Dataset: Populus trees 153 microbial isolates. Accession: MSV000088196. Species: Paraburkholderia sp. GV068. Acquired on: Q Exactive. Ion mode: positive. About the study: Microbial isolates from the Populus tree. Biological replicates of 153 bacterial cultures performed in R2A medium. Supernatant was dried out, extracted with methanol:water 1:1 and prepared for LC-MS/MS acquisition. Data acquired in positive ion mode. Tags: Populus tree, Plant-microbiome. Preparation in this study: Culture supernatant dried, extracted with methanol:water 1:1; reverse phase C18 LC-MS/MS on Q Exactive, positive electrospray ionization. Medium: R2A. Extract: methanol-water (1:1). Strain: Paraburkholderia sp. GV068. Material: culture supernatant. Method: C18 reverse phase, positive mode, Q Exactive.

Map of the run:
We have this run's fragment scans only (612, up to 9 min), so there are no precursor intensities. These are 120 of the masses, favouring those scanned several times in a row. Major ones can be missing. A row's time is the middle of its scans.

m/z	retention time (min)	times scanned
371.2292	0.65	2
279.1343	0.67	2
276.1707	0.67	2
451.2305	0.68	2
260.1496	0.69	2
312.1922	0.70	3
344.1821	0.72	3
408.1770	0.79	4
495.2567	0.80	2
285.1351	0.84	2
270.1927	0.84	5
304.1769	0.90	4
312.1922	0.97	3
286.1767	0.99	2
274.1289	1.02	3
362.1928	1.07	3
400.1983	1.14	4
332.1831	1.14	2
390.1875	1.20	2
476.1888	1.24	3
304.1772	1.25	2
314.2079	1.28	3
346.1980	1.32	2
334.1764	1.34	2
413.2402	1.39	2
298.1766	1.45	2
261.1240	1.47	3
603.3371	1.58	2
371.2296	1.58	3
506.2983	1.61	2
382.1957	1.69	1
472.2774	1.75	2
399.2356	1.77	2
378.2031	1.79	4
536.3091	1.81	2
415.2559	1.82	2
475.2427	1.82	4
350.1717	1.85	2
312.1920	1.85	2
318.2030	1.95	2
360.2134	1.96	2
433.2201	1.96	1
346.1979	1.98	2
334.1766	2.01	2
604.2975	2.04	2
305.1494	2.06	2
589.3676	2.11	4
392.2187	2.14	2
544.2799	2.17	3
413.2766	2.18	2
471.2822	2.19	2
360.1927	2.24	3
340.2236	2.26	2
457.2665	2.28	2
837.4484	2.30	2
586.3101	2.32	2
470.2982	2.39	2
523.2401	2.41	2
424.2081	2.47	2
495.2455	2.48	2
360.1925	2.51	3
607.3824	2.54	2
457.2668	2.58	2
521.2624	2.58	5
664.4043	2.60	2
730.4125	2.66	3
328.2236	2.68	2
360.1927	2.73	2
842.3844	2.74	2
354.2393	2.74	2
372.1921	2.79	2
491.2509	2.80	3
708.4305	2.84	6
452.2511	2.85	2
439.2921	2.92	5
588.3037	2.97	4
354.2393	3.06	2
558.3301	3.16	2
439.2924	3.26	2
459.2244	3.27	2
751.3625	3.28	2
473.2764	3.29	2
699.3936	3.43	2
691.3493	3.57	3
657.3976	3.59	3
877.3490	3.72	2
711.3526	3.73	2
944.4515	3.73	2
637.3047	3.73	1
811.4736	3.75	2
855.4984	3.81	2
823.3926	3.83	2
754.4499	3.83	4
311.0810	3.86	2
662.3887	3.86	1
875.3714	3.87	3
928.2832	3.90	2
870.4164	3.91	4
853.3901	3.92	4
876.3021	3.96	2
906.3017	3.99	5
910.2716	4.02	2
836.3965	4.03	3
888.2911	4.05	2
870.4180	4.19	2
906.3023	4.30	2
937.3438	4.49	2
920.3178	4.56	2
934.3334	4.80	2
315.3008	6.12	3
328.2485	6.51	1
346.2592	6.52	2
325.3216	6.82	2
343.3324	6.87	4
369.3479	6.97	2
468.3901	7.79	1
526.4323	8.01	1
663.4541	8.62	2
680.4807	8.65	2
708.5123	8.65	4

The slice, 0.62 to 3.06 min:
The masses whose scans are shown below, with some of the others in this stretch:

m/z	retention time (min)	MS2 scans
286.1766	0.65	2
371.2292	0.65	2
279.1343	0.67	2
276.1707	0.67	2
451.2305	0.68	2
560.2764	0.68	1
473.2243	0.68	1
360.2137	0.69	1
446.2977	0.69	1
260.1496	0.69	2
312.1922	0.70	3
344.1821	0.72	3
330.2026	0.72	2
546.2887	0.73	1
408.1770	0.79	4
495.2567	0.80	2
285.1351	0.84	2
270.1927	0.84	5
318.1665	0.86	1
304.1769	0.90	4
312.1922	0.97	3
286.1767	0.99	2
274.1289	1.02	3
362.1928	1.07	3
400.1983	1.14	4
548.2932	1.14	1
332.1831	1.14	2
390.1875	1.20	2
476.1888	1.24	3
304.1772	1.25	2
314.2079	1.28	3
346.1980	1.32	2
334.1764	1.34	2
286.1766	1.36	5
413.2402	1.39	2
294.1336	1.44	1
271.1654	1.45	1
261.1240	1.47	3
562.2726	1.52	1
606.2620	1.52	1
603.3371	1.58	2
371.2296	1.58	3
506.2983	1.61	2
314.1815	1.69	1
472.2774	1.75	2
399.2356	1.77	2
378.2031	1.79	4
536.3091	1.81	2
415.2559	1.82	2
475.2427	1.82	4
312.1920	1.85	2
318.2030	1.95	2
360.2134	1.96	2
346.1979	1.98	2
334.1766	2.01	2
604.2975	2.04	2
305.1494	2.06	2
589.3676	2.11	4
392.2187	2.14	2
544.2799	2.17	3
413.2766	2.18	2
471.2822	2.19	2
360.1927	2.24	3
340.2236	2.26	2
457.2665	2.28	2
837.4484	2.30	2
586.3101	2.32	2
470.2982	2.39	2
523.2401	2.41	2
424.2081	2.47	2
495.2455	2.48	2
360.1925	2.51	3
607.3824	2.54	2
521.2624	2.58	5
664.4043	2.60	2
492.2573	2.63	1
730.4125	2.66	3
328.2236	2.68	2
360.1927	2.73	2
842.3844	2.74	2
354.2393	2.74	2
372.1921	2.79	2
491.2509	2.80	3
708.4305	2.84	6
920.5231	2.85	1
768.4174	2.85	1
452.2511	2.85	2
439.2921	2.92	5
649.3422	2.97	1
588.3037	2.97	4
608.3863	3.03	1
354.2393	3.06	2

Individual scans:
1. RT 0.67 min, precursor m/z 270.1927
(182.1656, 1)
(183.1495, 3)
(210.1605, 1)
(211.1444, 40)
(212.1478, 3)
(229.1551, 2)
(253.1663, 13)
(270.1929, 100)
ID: Ion C12H24N5O2+, likely [M+H]+ of C12H23N5O2; structure open. (p = 0.99). Class: Carboxylic acids and derivatives.
Chance of each structure for C12H23N5O2 [M+H]+:
  cyclo(L-Leu-Arg), CC(C)CC1NC(=O)C(CCCNC(=N)N)NC1=O, p=0.42
  CCC(C)C1NC(=O)C(CCCNC(=N)N)NC1=O (in silico), p=0.04
  none of these, p=0.54
Assigned peaks:
  183.1495 C10H19N2O+ (C2H5N3O lost)
  211.1444 C11H19N2O2+ (CH5N3 lost)
  253.1663 C12H21N4O2+ (NH3 lost)
  270.1929 C12H24N5O2+ precursor

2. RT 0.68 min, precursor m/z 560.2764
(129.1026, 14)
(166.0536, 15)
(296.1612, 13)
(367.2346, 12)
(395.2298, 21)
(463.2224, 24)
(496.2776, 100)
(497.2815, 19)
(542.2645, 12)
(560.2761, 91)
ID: Ion C24H42N5O8S+, likely [M+H]+ of C24H41N5O8S; structure open. (p = 0.98).
Chance of each structure for C24H41N5O8S [M+H]+:
  CC(C)C(NC(=O)C(NC(=O)C1CCCN1C(=O)C1CCCN1)C(C)O)C(=O)NC(CCS(C)=O)C(=O)O (in silico), p=0.15
  none of these, p=0.85
Assigned peaks:
  166.0536 C5H12NO3S+
  296.1612 C14H22N3O4+
  367.2346 C18H31N4O4+ (C6H11NO4S lost)
  395.2298 C19H31N4O5+ (C5H11NO3S lost)
  463.2224 C19H35N4O7S+ (C5H7NO lost)
  496.2776 C23H38N5O7+ (CH4OS lost)
  542.2645 C24H40N5O7S+ (H2O lost)
  560.2761 C24H42N5O8S+ precursor

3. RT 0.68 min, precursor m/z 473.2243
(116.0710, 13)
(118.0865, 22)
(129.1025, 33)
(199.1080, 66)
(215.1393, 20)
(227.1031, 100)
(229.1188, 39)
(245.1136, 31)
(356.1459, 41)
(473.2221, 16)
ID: Ion C20H33N4O9+, likely [M+H]+ of C20H32N4O9; structure open. (p = 0.96).
Assigned peaks:
  116.0710 C5H10NO2+
  118.0865 C5H12NO2+
  199.1080 C9H15N2O3+
  215.1393 C10H19N2O3+
  227.1031 C10H15N2O4+
  229.1188 C10H17N2O4+
  245.1136 C10H17N2O5+
  356.1459 C15H22N3O7+ (C5H11NO2 lost)
  473.2221 C20H33N4O9+ precursor

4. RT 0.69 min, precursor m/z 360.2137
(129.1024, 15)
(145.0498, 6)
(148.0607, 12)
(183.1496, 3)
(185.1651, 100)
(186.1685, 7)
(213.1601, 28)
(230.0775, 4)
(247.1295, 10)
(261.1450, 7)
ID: Ion C16H30N3O6+, likely [M+H]+ of C16H29N3O6; structure open. (p = 0.97).
Chance of each structure for C16H29N3O6 [M+H]+:
  Leu-Val-Glu, CC(C)CC(N)C(=O)NC(C(=O)NC(CCC(=O)O)C(=O)O)C(C)C, p=0.07
  Ile-Val-Glu, CCC(C)C(N)C(=O)NC(C(=O)NC(CCC(=O)O)C(=O)O)C(C)C, p=0.05
  none of these, p=0.88
Assigned peaks:
  145.0498 C6H9O4+
  148.0607 C5H10NO4+
  185.1651 C10H21N2O+ (C6H9NO5 lost)
  213.1601 C11H21N2O2+ (C5H9NO4 lost)
  230.0775 C8H12N3O5+ (C8H18O lost)
  247.1295 C10H19N2O5+ (C6H11NO lost)
  261.1450 C11H21N2O5+ (C5H9NO lost)

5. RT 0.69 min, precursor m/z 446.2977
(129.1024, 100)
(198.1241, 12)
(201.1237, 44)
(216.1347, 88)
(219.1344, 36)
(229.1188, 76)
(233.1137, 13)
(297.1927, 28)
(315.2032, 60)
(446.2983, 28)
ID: Ion C20H40N5O6+, likely [M+H]+ of C20H39N5O6; structure open. (p = 0.98).
Assigned peaks:
  198.1241 C9H16N3O2+
  201.1237 C9H17N2O3+
  216.1347 C9H18N3O3+
  219.1344 C9H19N2O4+
  229.1188 C10H17N2O4+
  233.1137 C9H17N2O5+
  297.1927 C14H25N4O3+ (C6H15NO3 lost)
  315.2032 C14H27N4O4+ (C6H13NO2 lost)
  446.2983 C20H40N5O6+ precursor

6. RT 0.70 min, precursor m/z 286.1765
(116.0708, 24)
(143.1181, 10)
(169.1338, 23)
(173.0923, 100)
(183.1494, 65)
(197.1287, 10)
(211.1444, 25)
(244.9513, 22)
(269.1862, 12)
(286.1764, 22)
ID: Ion C13H24N3O4+, likely [M+H]+ of C13H23N3O4; structure open. (p = 0.99).
Assigned peaks:
  116.0708 C5H10NO2+ (C8H14N2O2 lost)
  143.1181 C7H15N2O+ (C6H9NO3 lost)
  169.1338 C9H17N2O+ (C4H7NO3 lost)
  173.0923 C7H13N2O3+ (C6H11NO lost)
  183.1494 C10H19N2O+ (C3H5NO3 lost)
  197.1287 C10H17N2O2+ (C3H7NO2 lost)
  211.1444 C11H19N2O2+ (C2H5NO2 lost)
  286.1764 C13H24N3O4+ precursor

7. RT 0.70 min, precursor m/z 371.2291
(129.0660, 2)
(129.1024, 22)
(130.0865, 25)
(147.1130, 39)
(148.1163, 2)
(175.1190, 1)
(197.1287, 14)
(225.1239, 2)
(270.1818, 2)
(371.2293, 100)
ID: Ion C17H31N4O5+, likely [M+H]+ of C17H30N4O5; structure open. (p = 0.97).
Chance of each structure for C17H30N4O5 [M+H]+:
  Pyroglutamylisoleucyllysine, CCC(C)C(NC(=O)C1CCC(=O)N1)C(=O)NC(CCCCN)C(=O)O, p=0.24
  PyroGlu-Leu-Lys, CC(C)CC(NC(=O)C1CCC(=O)N1)C(=O)NC(CCCCN)C(=O)O, p=0.18
  none of these, p=0.58
Assigned peaks:
  130.0865 C6H12NO2+
  147.1130 C6H15N2O2+
  197.1287 C10H17N2O2+ (C7H14N2O3 lost)
  225.1239 C11H17N2O3+ (C6H14N2O2 lost)
  270.1818 C13H24N3O3+ (C4H7NO2 lost)
  371.2293 C17H31N4O5+ precursor

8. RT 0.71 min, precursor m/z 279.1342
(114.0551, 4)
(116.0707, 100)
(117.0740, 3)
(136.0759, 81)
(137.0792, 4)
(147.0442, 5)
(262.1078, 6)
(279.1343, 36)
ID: C14H18N2O4, seen as [M+H]+. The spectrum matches tyrosyl-proline, NC(Cc1ccc(O)cc1)C(=O)N1CCCC1C(=O)O (MSI level 2). No standard was run, so an isomer is possible.
Assigned peaks:
  114.0551 C5H8NO2+ (*N1CCCC1C(=O)O)
  116.0707 C5H10NO2+ (*N1CCCC1C(=O)O)
  136.0759 C8H10NO+ tyrosine immonium
  147.0442 C9H7O2+ (C5H12N2O2 lost)
  262.1078 C14H16NO4+ (NH3 lost)
  279.1343 C14H19N2O4+ precursor

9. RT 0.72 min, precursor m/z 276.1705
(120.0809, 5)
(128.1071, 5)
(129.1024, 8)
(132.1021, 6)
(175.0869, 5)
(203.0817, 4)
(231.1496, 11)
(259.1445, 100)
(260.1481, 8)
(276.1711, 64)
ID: Ion C15H22N3O2+, likely [M+H]+ of C15H21N3O2; structure open. (p = 0.70).
Chance of each structure for C15H21N3O2 [M+H]+:
  3-(4-aminobutyl)-6-benzylpiperazine-2,5-dione, NCCCCC1NC(=O)C(Cc2ccccc2)NC1=O, p=0.39
  none of these, p=0.61
Assigned peaks:
  120.0809 C8H10N+ (C7H12N2O2 lost)
  128.1071 C7H14NO+ (C8H8N2O lost)
  132.1021 C6H14NO2+ (C9H8N2 lost)
  175.0869 C10H11N2O+ (C5H11NO lost)
  203.0817 C11H11N2O2+ (C4H11N lost)
  231.1496 C14H19N2O+ (CH3NO lost)
  259.1445 C15H19N2O2+ (NH3 lost)
  276.1711 C15H22N3O2+ precursor

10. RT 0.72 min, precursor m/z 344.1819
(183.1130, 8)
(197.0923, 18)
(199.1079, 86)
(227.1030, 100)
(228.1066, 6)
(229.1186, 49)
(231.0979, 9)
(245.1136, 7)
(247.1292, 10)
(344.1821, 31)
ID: Ion C15H26N3O6+, likely [M+H]+ of C15H25N3O6; structure open. (p = 1.00).
Chance of each structure for C15H25N3O6 [M+H]+:
  Pro-Glu-Val, CC(C)C(NC(=O)C(CCC(=O)O)NC(=O)C1CCCN1)C(=O)O, p=0.43
  none of these, p=0.57
Assigned peaks:
  183.1130 C9H15N2O2+ (C6H11NO4 lost)
  197.0923 C9H13N2O3+ (C6H13NO3 lost)
  199.1079 C9H15N2O3+ (C6H11NO3 lost)
  227.1030 C10H15N2O4+ (C5H11NO2 lost)
  229.1186 C10H17N2O4+ (C5H9NO2 lost)
  231.0979 C9H15N2O5+ (C6H11NO lost)
  245.1136 C10H17N2O5+ (C5H9NO lost)
  247.1292 C10H19N2O5+ (C5H7NO lost)
  344.1821 C15H26N3O6+ precursor

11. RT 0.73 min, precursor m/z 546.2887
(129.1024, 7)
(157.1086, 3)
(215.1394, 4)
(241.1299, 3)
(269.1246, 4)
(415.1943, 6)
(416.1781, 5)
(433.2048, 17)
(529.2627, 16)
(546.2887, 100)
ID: Ion C22H40N7O9+, likely [M+H]+ of C22H39N7O9; structure open. (p = 0.95).
Assigned peaks:
  157.1086 C6H13N4O+
  215.1394 C10H19N2O3+
  241.1299 C10H17N4O3+
  269.1246 C11H17N4O4+
  415.1943 C16H27N6O7+ (C6H13NO2 lost)
  416.1781 C16H26N5O8+ (C6H14N2O lost)
  433.2048 C16H29N6O8+ (C6H11NO lost)
  529.2627 C22H37N6O9+ (NH3 lost)
  546.2887 C22H40N7O9+ precursor

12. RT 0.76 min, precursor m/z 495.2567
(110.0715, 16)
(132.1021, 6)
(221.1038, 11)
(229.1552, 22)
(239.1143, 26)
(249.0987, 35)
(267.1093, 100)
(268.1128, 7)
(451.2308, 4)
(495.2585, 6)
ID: Ion C22H35N6O7+, likely [M+H]+ of C22H34N6O7; structure open. (p = 0.99).
Assigned peaks:
  110.0715 C5H8N3+
  132.1021 C6H14NO2+
  221.1038 C10H13N4O2+
  229.1552 C11H21N2O3+
  239.1143 C10H15N4O3+
  249.0987 C11H13N4O3+
  267.1093 C11H15N4O4+
  451.2308 C20H31N6O6+ (C2H4O lost)
  495.2585 C22H35N6O7+ precursor

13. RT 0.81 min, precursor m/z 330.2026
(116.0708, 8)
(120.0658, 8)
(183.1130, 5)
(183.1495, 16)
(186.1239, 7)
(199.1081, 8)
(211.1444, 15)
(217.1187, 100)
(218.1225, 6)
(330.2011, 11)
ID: Ion C15H28N3O5+, likely [M+H]+ of C15H27N3O5; structure open. (p = 0.99).
Chance of each structure for C15H27N3O5 [M+H]+:
  Ile-Pro-Thr, CCC(C)C(N)C(=O)N1CCCC1C(=O)NC(C(=O)O)C(C)O, p=0.24
  Leu-Pro-Thr, CC(C)CC(N)C(=O)N1CCCC1C(=O)NC(C(=O)O)C(C)O, p=0.08
  none of these, p=0.68
Assigned peaks:
  116.0708 C5H10NO2+
  120.0658 C4H10NO3+
  183.1130 C9H15N2O2+ (C6H13NO3 lost)
  183.1495 C10H19N2O+ (C5H9NO4 lost)
  186.1239 C8H16N3O2+ (C7H12O3 lost)
  199.1081 C9H15N2O3+ (C6H13NO2 lost)
  211.1444 C11H19N2O2+ (C4H9NO3 lost)
  217.1187 C9H17N2O4+ (C6H11NO lost)
  330.2011 C15H28N3O5+ precursor

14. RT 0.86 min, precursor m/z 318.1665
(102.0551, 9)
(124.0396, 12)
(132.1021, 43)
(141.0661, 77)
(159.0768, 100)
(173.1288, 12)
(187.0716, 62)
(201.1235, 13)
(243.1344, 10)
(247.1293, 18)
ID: Ion C13H24N3O6+, likely [M+H]+ of C13H23N3O6; structure open. (p = 1.00).
Assigned peaks:
  102.0551 C4H8NO2+
  124.0396 C6H6NO2+ (C7H18N2O4 lost)
  132.1021 C6H14NO2+ (C7H10N2O4 lost)
  141.0661 C6H9N2O2+ (C7H15NO4 lost)
  159.0768 C6H11N2O3+ (C7H13NO3 lost)
  173.1288 C8H17N2O2+ (C5H7NO4 lost)
  187.0716 C7H11N2O4+ (C6H13NO2 lost)
  201.1235 C9H17N2O3+ (C4H7NO3 lost)
  243.1344 C11H19N2O4+ (C2H5NO2 lost)
  247.1293 C10H19N2O5+ (C3H5NO lost)

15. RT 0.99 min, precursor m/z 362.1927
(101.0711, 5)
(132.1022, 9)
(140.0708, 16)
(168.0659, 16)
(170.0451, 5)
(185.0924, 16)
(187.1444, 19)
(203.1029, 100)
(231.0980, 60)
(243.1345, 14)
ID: Ion C15H28N3O7+, likely [M+H]+ of C15H27N3O7; structure open. (p = 1.00).
Assigned peaks:
  101.0711 C4H9N2O+
  132.1022 C6H14NO2+
  140.0708 C7H10NO2+
  168.0659 C8H10NO3+ (C7H18N2O4 lost)
  170.0451 C7H8NO4+ (C8H20N2O3 lost)
  185.0924 C8H13N2O3+ (C7H15NO4 lost)
  187.1444 C9H19N2O2+ (C6H9NO5 lost)
  203.1029 C8H15N2O4+ (C7H13NO3 lost)
  231.0980 C9H15N2O5+ (C6H13NO2 lost)
  243.1345 C11H19N2O4+ (C4H9NO3 lost)

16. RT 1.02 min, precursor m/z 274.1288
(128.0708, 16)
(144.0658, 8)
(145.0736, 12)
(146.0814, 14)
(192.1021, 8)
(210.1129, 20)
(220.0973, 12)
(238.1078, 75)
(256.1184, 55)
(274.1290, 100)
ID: Ion C12H20NO6+, likely [M+H]+ of C12H19NO6; structure open. (p = 0.88).
Assigned peaks:
  128.0708 C6H10NO2+ (C6H10O4 lost)
  144.0658 C6H10NO3+ (C6H10O3 lost)
  146.0814 C6H12NO3+ (C6H8O3 lost)
  192.1021 C11H14NO2+
  210.1129 C11H16NO3+ (CH2O2 + H2O lost)
  220.0973 C12H14NO3+ (3 H2O lost)
  238.1078 C12H16NO4+ (2 H2O lost)
  256.1184 C12H18NO5+ (H2O lost)
  274.1290 C12H20NO6+ precursor

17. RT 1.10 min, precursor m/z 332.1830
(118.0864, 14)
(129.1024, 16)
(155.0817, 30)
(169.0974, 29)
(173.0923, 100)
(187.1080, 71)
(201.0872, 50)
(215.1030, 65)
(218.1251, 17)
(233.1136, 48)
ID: Ion C14H26N3O6+, likely [M+H]+ of C14H25N3O6; structure open. (p = 0.96).
Assigned peaks:
  118.0864 C5H12NO2+
  155.0817 C7H11N2O2+ (C7H15NO4 lost)
  169.0974 C8H13N2O2+ (C6H13NO4 lost)
  173.0923 C7H13N2O3+ (C7H13NO3 lost)
  187.1080 C8H15N2O3+ (C6H11NO3 lost)
  201.0872 C8H13N2O4+ (C6H13NO2 lost)
  215.1030 C9H15N2O4+ (C5H11NO2 lost)
  233.1136 C9H17N2O5+ (C5H9NO lost)

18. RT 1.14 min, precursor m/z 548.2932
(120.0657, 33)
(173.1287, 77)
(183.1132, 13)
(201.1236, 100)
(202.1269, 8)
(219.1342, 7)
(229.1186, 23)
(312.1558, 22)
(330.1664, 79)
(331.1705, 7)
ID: Ion C23H42N5O10+, likely [M+H]+ of C23H41N5O10; structure open. (p = 1.00). Class: Carboxylic acids and derivatives.
Chance of each structure for C23H41N5O10 [M+H]+:
  CC(C)C(NC(=O)C(CCC(=O)O)NC(=O)C(NC(=O)C(N)C(C)O)C(C)C)C(=O)NC(C(=O)O)C(C)O (in silico), p=0.11
  none of these, p=0.89
Assigned peaks:
  120.0657 C4H10NO3+
  173.1287 C8H17N2O2+
  183.1132 C9H15N2O2+
  201.1236 C9H17N2O3+
  219.1342 C9H19N2O4+
  229.1186 C10H17N2O4+
  312.1558 C14H22N3O5+
  330.1664 C14H24N3O6+

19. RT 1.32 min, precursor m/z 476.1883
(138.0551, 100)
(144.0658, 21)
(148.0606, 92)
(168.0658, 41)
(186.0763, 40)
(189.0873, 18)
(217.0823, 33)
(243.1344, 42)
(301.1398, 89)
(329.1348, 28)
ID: Level 3: C19H29N3O11 | [M+H]+ | (anNAM)-Ae or isomer | C1(NC(C)=O)C2OCC(O2)C(O)C1OC(C)C(=O)NC(C)C(=O)NC(CCC(=O)O)C(=O)O.
Assigned peaks:
  138.0551 C7H8NO2+
  144.0658 C6H10NO3+
  148.0606 C5H10NO4+
  168.0658 C8H10NO3+
  186.0763 C8H12NO4+
  301.1398 C13H21N2O6+ (C6H9NO5 lost)
  329.1348 C14H21N2O7+ (C5H9NO4 lost)

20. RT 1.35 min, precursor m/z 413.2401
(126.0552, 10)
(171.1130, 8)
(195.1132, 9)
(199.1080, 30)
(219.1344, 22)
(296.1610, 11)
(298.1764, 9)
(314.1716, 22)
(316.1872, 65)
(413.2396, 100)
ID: Ion C19H33N4O6+, likely [M+H]+ of C19H32N4O6; structure open. (p = 1.00). Class: Polypeptides.
Chance of each structure for C19H32N4O6 [M+H]+:
  CC(C)C(NC(=O)C(NC(=O)C1CCCN1C(=O)C1CCCN1)C(C)O)C(=O)O (in silico), p=0.20
  none of these, p=0.80
Assigned peaks:
  126.0552 C6H8NO2+
  171.1130 C8H15N2O2+
  195.1132 C10H15N2O2+
  199.1080 C9H15N2O3+
  219.1344 C9H19N2O4+ (C10H14N2O2 lost)
  296.1610 C14H22N3O4+ (C5H11NO2 lost)
  298.1764 C14H24N3O4+ (C5H9NO2 lost)
  314.1716 C14H24N3O5+ (C5H9NO lost)
  316.1872 C14H26N3O5+ (C5H7NO lost)
  413.2396 C19H33N4O6+ precursor

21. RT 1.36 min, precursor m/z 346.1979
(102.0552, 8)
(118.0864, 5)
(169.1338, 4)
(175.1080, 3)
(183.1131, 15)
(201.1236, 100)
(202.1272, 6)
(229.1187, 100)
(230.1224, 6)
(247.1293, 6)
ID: Ion C15H28N3O6+, likely [M+H]+ of C15H27N3O6; structure open. (p = 0.99).
Chance of each structure for C15H27N3O6 [M+H]+:
  Glu-Val-Val, CC(C)C(NC(=O)C(NC(=O)C(N)CCC(=O)O)C(C)C)C(=O)O, p=0.45
  Val-Glu-Val, CC(C)C(N)C(=O)NC(CCC(=O)O)C(=O)NC(C(=O)O)C(C)C, p=0.04
  Leu-Asp-Val, CC(C)CC(N)C(=O)NC(CC(=O)O)C(=O)NC(C(=O)O)C(C)C, p=0.03
  none of these, p=0.48
Assigned peaks:
  102.0552 C4H8NO2+
  118.0864 C5H12NO2+
  183.1131 C9H15N2O2+ (C6H13NO4 lost)
  201.1236 C9H17N2O3+ (C6H11NO3 lost)
  229.1187 C10H17N2O4+ (C5H11NO2 lost)
  247.1293 C10H19N2O5+ (C5H9NO lost)

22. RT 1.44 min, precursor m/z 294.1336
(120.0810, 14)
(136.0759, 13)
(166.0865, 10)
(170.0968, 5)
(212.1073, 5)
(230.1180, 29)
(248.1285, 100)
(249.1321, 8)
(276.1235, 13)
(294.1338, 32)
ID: Ion C15H20NO5+, likely [M+H]+ of C15H19NO5; structure open. (p = 0.95).
Assigned peaks:
  120.0810 C8H10N+ (C7H10O5 lost)
  136.0759 C8H10NO+ (C7H10O4 lost)
  166.0865 C9H12NO2+ (C6H8O3 lost)
  170.0968 C12H12N+ (C3H8O5 lost)
  212.1073 C14H14NO+
  230.1180 C14H16NO2+ (CH2O2 + H2O lost)
  248.1285 C14H18NO3+ (CH2O2 lost)
  276.1235 C15H18NO4+ (H2O lost)
  294.1338 C15H20NO5+ precursor

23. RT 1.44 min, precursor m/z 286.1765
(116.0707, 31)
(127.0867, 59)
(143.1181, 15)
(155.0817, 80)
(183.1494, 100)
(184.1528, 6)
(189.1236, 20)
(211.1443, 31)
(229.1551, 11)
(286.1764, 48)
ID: Ion C13H24N3O4+, likely [M+H]+ of C13H23N3O4; structure open. (p = 0.93). Class: Polypeptides.
Chance of each structure for C13H23N3O4 [M+H]+:
  Gly-Pro-Ile, CCC(C)C(NC(=O)C1CCCN1C(=O)CN)C(=O)O, p=0.20
  Gly-Pro-Leu, CC(C)CC(NC(=O)C1CCCN1C(=O)CN)C(=O)O, p=0.17
  none of these, p=0.63
Assigned peaks:
  116.0707 C5H10NO2+ (C8H14N2O2 lost)
  127.0867 C6H11N2O+ (C7H13NO3 lost)
  143.1181 C7H15N2O+ (C6H9NO3 lost)
  155.0817 C7H11N2O2+ (C6H13NO2 lost)
  183.1494 C10H19N2O+ (C3H5NO3 lost)
  189.1236 C8H17N2O3+ (C5H7NO lost)
  211.1443 C11H19N2O2+ (C2H5NO2 lost)
  229.1551 C11H21N2O3+ (C2H3NO lost)
  286.1764 C13H24N3O4+ precursor

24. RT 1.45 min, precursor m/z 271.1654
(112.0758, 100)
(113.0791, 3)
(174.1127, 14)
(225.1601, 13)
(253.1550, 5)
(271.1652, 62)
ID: Ion C13H23N2O4+, likely [M+H]+ of C13H22N2O4; structure open. (p = 0.98).
Assigned peaks:
  112.0758 C6H10NO+ (C7H13NO3 lost)
  174.1127 C8H16NO3+ (C5H7NO lost)
  225.1601 C12H21N2O2+ (CH2O2 lost)
  253.1550 C13H21N2O3+ (H2O lost)
  271.1652 C13H23N2O4+ precursor

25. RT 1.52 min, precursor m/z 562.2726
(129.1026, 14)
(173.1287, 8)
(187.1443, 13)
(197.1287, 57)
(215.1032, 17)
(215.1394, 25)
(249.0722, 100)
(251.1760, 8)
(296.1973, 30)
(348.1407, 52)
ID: Ion C23H40N5O11+, likely [M+H]+ of C23H39N5O11; structure open. (p = 0.97).
Assigned peaks:
  173.1287 C8H17N2O2+
  187.1443 C9H19N2O2+
  197.1287 C10H17N2O2+
  215.1032 C9H15N2O4+
  215.1394 C10H19N2O3+
  249.0722 C8H13N2O7+
  251.1760 C14H23N2O2+
  296.1973 C15H26N3O3+
  348.1407 C13H22N3O8+

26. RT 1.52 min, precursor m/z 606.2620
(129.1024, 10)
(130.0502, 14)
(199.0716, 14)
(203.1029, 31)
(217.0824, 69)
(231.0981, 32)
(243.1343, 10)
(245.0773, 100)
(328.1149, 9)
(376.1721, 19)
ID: Ion C24H40N5O13+, likely [M+H]+ of C24H39N5O13; structure open. (p = 0.96).
Assigned peaks:
  130.0502 C5H8NO3+
  199.0716 C8H11N2O4+
  203.1029 C8H15N2O4+
  217.0824 C8H13N2O5+
  231.0981 C9H15N2O5+
  243.1343 C11H19N2O4+
  245.0773 C9H13N2O6+
  328.1149 C13H18N3O7+
  376.1721 C15H26N3O8+

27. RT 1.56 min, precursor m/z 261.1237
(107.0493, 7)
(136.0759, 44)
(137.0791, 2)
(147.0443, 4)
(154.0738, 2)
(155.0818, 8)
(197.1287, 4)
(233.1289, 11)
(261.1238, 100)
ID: Formula C14H16N2O3, ion [M+H]+. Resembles cyclo(tyrosyl-prolyl) (O=C1C(Cc2ccc(O)cc2)N=C(O)C2CCCN12) but not peak for peak; possibly an isomer.
Assigned peaks:
  107.0493 C7H7O+ (C7H10N2O2 lost)
  136.0759 C8H10NO+ (C6H7NO2 lost)
  147.0443 C9H7O2+ (C5H10N2O lost)
  155.0818 C7H11N2O2+ (C7H6O lost)
  233.1289 C13H17N2O2+ (CO lost)
  261.1238 C14H17N2O3+ precursor

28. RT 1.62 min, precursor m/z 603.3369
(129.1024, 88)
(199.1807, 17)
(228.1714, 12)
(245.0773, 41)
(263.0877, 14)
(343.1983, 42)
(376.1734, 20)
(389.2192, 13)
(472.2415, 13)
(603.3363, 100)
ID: Ion C26H47N6O10+, likely [M+H]+ of C26H46N6O10; structure open. (p = 0.90).
Assigned peaks:
  199.1807 C11H23N2O+
  228.1714 C11H22N3O2+
  245.0773 C9H13N2O6+
  263.0877 C9H15N2O7+
  343.1983 C15H27N4O5+
  376.1734 C17H28O9+•
  389.2192 C22H31NO5+•
  472.2415 C20H34N5O8+ (C6H13NO2 lost)
  603.3363 C26H47N6O10+ precursor

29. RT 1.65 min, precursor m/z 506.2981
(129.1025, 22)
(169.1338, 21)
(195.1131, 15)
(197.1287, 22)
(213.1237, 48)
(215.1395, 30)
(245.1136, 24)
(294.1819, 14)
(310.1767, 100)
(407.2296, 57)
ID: Ion C25H40N5O6+, likely [M+H]+ of C25H39N5O6; structure open. (p = 0.98).
Chance of each structure for C25H39N5O6 [M+H]+:
  CC(C)C(N)C(=O)N1CCCC1C(=O)N1CCCC1C(=O)N1CCCC1C(=O)N1CCCC1C(=O)O (in silico), p=0.20
  none of these, p=0.80
Assigned peaks:
  169.1338 C9H17N2O+
  195.1131 C10H15N2O2+
  197.1287 C10H17N2O2+
  213.1237 C10H17N2O3+
  215.1395 C10H19N2O3+
  245.1136 C10H17N2O5+
  294.1819 C15H24N3O3+
  310.1767 C15H24N3O4+ (C10H16N2O2 lost)
  407.2296 C20H31N4O5+ (C5H9NO lost)

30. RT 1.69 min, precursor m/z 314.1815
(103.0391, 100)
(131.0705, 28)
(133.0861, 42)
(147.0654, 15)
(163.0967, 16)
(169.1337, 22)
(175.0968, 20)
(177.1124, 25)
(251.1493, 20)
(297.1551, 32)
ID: Ion C12H28NO8+, likely [M+NH4]+ of C12H24O8; structure open. (p = 0.97).
Assigned peaks:
  103.0391 C4H7O3+
  131.0705 C6H11O3+
  133.0861 C6H13O3+ (C6H15NO5 lost)
  147.0654 C6H11O4+
  163.0967 C7H15O4+ (C5H13NO4 lost)
  177.1124 C8H17O4+ (C4H11NO4 lost)
  251.1493 C11H23O6+ (CH5NO2 lost)
  297.1551 C12H25O8+ (NH3 lost)

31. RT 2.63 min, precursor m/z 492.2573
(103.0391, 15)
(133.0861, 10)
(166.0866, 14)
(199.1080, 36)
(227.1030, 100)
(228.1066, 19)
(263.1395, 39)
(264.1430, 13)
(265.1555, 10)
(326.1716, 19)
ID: Low-mass fragments fit 166.0866 C9H12NO2+, 133.0861 C6H13O3+, 103.0391 C4H7O3+. No confident formula. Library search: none.

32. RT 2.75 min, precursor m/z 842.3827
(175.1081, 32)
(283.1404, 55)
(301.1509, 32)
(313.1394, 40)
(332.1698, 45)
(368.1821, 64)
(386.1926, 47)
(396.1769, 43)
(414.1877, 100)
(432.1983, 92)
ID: No confident formula. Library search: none.

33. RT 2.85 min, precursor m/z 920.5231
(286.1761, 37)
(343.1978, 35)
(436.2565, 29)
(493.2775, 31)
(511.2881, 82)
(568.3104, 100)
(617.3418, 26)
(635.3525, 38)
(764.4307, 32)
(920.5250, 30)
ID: No confident formula. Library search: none.

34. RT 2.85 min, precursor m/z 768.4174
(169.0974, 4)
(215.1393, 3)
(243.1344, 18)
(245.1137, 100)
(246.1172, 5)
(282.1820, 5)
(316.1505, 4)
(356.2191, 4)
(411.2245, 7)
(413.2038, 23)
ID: Tentative composition C35H58N7O12+. (p = 0.71).
Assigned peaks:
  169.0974 C8H13N2O2+
  243.1344 C11H19N2O4+
  245.1137 C10H17N2O5+
  282.1820 C14H24N3O3+

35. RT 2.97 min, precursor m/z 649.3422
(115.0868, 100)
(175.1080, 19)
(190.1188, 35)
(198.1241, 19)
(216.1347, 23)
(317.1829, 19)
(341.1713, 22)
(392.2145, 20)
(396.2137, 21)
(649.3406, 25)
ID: Low-mass fragments fit 115.0868 C5H11N2O+. Ranked ion formulas (unconfirmed): C27H49N6O12+, score 0.29. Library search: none.

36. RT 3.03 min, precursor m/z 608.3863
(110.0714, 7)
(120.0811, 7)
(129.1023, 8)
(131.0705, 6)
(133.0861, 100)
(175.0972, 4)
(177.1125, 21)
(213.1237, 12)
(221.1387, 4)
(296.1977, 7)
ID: Likely HO-PEG13-OH, OCCOCCOCCOCCOCCOCCOCCOCCOCCOCCOCCOCCOCCO (C26H54O14, [M+NH4]+). (p = 0.86).
Chance of each structure for C26H54O14 [M+NH4]+:
  HO-PEG13-OH, OCCOCCOCCOCCOCCOCCOCCOCCOCCOCCOCCOCCOCCO, p=0.86
  none of these, p=0.14
Assigned peaks:
  131.0705 C6H11O3+
  133.0861 C6H13O3+ (*CCOCCOCCO)
  177.1125 C8H17O4+ (*CCOCCOCCOCCO)
  221.1387 C10H21O5+ (*CCOCCOCCOCCOCCO)

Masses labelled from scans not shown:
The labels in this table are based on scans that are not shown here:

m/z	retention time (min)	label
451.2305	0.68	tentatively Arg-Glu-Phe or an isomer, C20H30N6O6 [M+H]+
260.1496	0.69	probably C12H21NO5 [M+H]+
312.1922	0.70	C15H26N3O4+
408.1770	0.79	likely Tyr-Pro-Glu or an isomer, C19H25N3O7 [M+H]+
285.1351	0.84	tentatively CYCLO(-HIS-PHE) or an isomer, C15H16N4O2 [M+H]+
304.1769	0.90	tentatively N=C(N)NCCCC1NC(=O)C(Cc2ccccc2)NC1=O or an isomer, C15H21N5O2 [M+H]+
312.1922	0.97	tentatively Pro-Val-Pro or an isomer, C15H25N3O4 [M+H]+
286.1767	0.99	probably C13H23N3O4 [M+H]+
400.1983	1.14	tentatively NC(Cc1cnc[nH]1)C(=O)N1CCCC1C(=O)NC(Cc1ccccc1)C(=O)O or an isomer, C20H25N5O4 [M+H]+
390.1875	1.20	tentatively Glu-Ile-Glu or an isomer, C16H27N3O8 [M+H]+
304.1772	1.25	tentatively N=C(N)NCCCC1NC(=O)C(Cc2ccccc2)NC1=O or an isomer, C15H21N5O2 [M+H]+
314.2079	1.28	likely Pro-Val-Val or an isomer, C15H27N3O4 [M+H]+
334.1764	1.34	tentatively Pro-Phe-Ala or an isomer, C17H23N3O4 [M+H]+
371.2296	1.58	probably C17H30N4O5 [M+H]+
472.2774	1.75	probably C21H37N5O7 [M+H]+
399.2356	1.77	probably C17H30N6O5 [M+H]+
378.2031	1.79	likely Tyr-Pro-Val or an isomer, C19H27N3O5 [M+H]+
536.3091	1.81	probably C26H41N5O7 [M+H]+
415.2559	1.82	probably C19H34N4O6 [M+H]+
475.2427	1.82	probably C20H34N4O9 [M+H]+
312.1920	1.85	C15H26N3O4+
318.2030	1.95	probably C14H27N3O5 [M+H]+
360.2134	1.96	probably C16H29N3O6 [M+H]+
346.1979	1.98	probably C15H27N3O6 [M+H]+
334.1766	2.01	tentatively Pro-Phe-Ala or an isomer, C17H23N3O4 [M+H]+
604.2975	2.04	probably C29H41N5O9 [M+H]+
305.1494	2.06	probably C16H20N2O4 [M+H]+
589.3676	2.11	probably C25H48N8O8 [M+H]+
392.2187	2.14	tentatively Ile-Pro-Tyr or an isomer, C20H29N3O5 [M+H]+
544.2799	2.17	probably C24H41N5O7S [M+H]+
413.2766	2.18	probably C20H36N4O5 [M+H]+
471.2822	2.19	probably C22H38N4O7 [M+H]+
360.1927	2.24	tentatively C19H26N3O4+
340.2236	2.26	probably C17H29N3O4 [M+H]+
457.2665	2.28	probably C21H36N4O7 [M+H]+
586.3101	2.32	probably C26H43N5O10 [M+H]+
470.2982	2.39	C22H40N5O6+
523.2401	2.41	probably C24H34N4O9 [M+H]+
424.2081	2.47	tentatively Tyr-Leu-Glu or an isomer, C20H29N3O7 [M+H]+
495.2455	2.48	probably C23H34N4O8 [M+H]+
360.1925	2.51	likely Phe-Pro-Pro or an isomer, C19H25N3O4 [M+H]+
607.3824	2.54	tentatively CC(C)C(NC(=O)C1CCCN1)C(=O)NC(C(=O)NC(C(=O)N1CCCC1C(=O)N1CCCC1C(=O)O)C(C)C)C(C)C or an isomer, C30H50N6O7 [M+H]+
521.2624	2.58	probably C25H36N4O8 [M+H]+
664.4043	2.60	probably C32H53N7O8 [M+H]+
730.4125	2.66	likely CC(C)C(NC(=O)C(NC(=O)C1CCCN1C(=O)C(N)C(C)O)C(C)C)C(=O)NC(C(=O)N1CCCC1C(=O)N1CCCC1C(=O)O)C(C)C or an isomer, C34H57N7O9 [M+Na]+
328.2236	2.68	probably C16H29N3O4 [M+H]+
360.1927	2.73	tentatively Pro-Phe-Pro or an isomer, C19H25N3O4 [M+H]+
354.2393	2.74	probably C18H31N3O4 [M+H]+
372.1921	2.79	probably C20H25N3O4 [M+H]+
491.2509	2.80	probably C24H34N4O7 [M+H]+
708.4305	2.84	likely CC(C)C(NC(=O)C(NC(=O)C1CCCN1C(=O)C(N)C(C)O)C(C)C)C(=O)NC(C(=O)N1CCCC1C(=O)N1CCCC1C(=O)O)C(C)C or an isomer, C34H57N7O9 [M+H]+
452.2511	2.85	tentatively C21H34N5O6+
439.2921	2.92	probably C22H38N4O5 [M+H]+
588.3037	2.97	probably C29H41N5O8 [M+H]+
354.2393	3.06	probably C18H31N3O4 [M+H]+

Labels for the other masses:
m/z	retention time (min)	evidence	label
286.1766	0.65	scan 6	probably C13H23N3O4 [M+H]+
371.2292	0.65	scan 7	probably C17H30N4O5 [M+H]+
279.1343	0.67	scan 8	putatively tyrosyl-proline, C14H18N2O4 [M+H]+
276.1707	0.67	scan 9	probably C15H21N3O2 [M+H]+
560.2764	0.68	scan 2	probably C24H41N5O8S [M+H]+
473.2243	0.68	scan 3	probably C20H32N4O9 [M+H]+
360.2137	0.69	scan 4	probably C16H29N3O6 [M+H]+
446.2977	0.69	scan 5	probably C20H39N5O6 [M+H]+
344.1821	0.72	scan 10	probably C15H25N3O6 [M+H]+
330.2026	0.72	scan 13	probably C15H27N3O5 [M+H]+
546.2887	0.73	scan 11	probably C22H39N7O9 [M+H]+
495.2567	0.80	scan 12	probably C22H34N6O7 [M+H]+
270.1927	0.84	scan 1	probably C12H23N5O2 [M+H]+
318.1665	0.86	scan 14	probably C13H23N3O6 [M+H]+
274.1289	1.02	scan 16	probably C12H19NO6 [M+H]+
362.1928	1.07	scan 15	probably C15H27N3O7 [M+H]+
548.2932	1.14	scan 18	probably C23H41N5O10 [M+H]+
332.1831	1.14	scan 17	probably C14H25N3O6 [M+H]+
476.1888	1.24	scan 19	tentatively (anNAM)-Ae or an isomer, C19H29N3O11 [M+H]+
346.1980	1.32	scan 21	probably C15H27N3O6 [M+H]+
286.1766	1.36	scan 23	probably C13H23N3O4 [M+H]+
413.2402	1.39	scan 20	probably C19H32N4O6 [M+H]+
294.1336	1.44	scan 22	probably C15H19NO5 [M+H]+
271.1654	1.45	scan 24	probably C13H22N2O4 [M+H]+
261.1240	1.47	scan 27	tentatively cyclo(tyrosyl-prolyl) or an isomer, C14H16N2O3 [M+H]+
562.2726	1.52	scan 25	probably C23H39N5O11 [M+H]+
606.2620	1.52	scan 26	probably C24H39N5O13 [M+H]+
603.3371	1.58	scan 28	probably C26H46N6O10 [M+H]+
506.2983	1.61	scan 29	probably C25H39N5O6 [M+H]+
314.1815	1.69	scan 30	probably C12H24O8 [M+NH4]+
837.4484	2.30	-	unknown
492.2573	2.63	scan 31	unknown
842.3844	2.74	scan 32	unknown
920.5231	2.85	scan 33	unknown
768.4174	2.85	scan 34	tentatively C35H58N7O12+
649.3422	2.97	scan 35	unknown
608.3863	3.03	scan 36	likely HO-PEG13-OH, C26H54O14 [M+NH4]+, usually a lab contaminant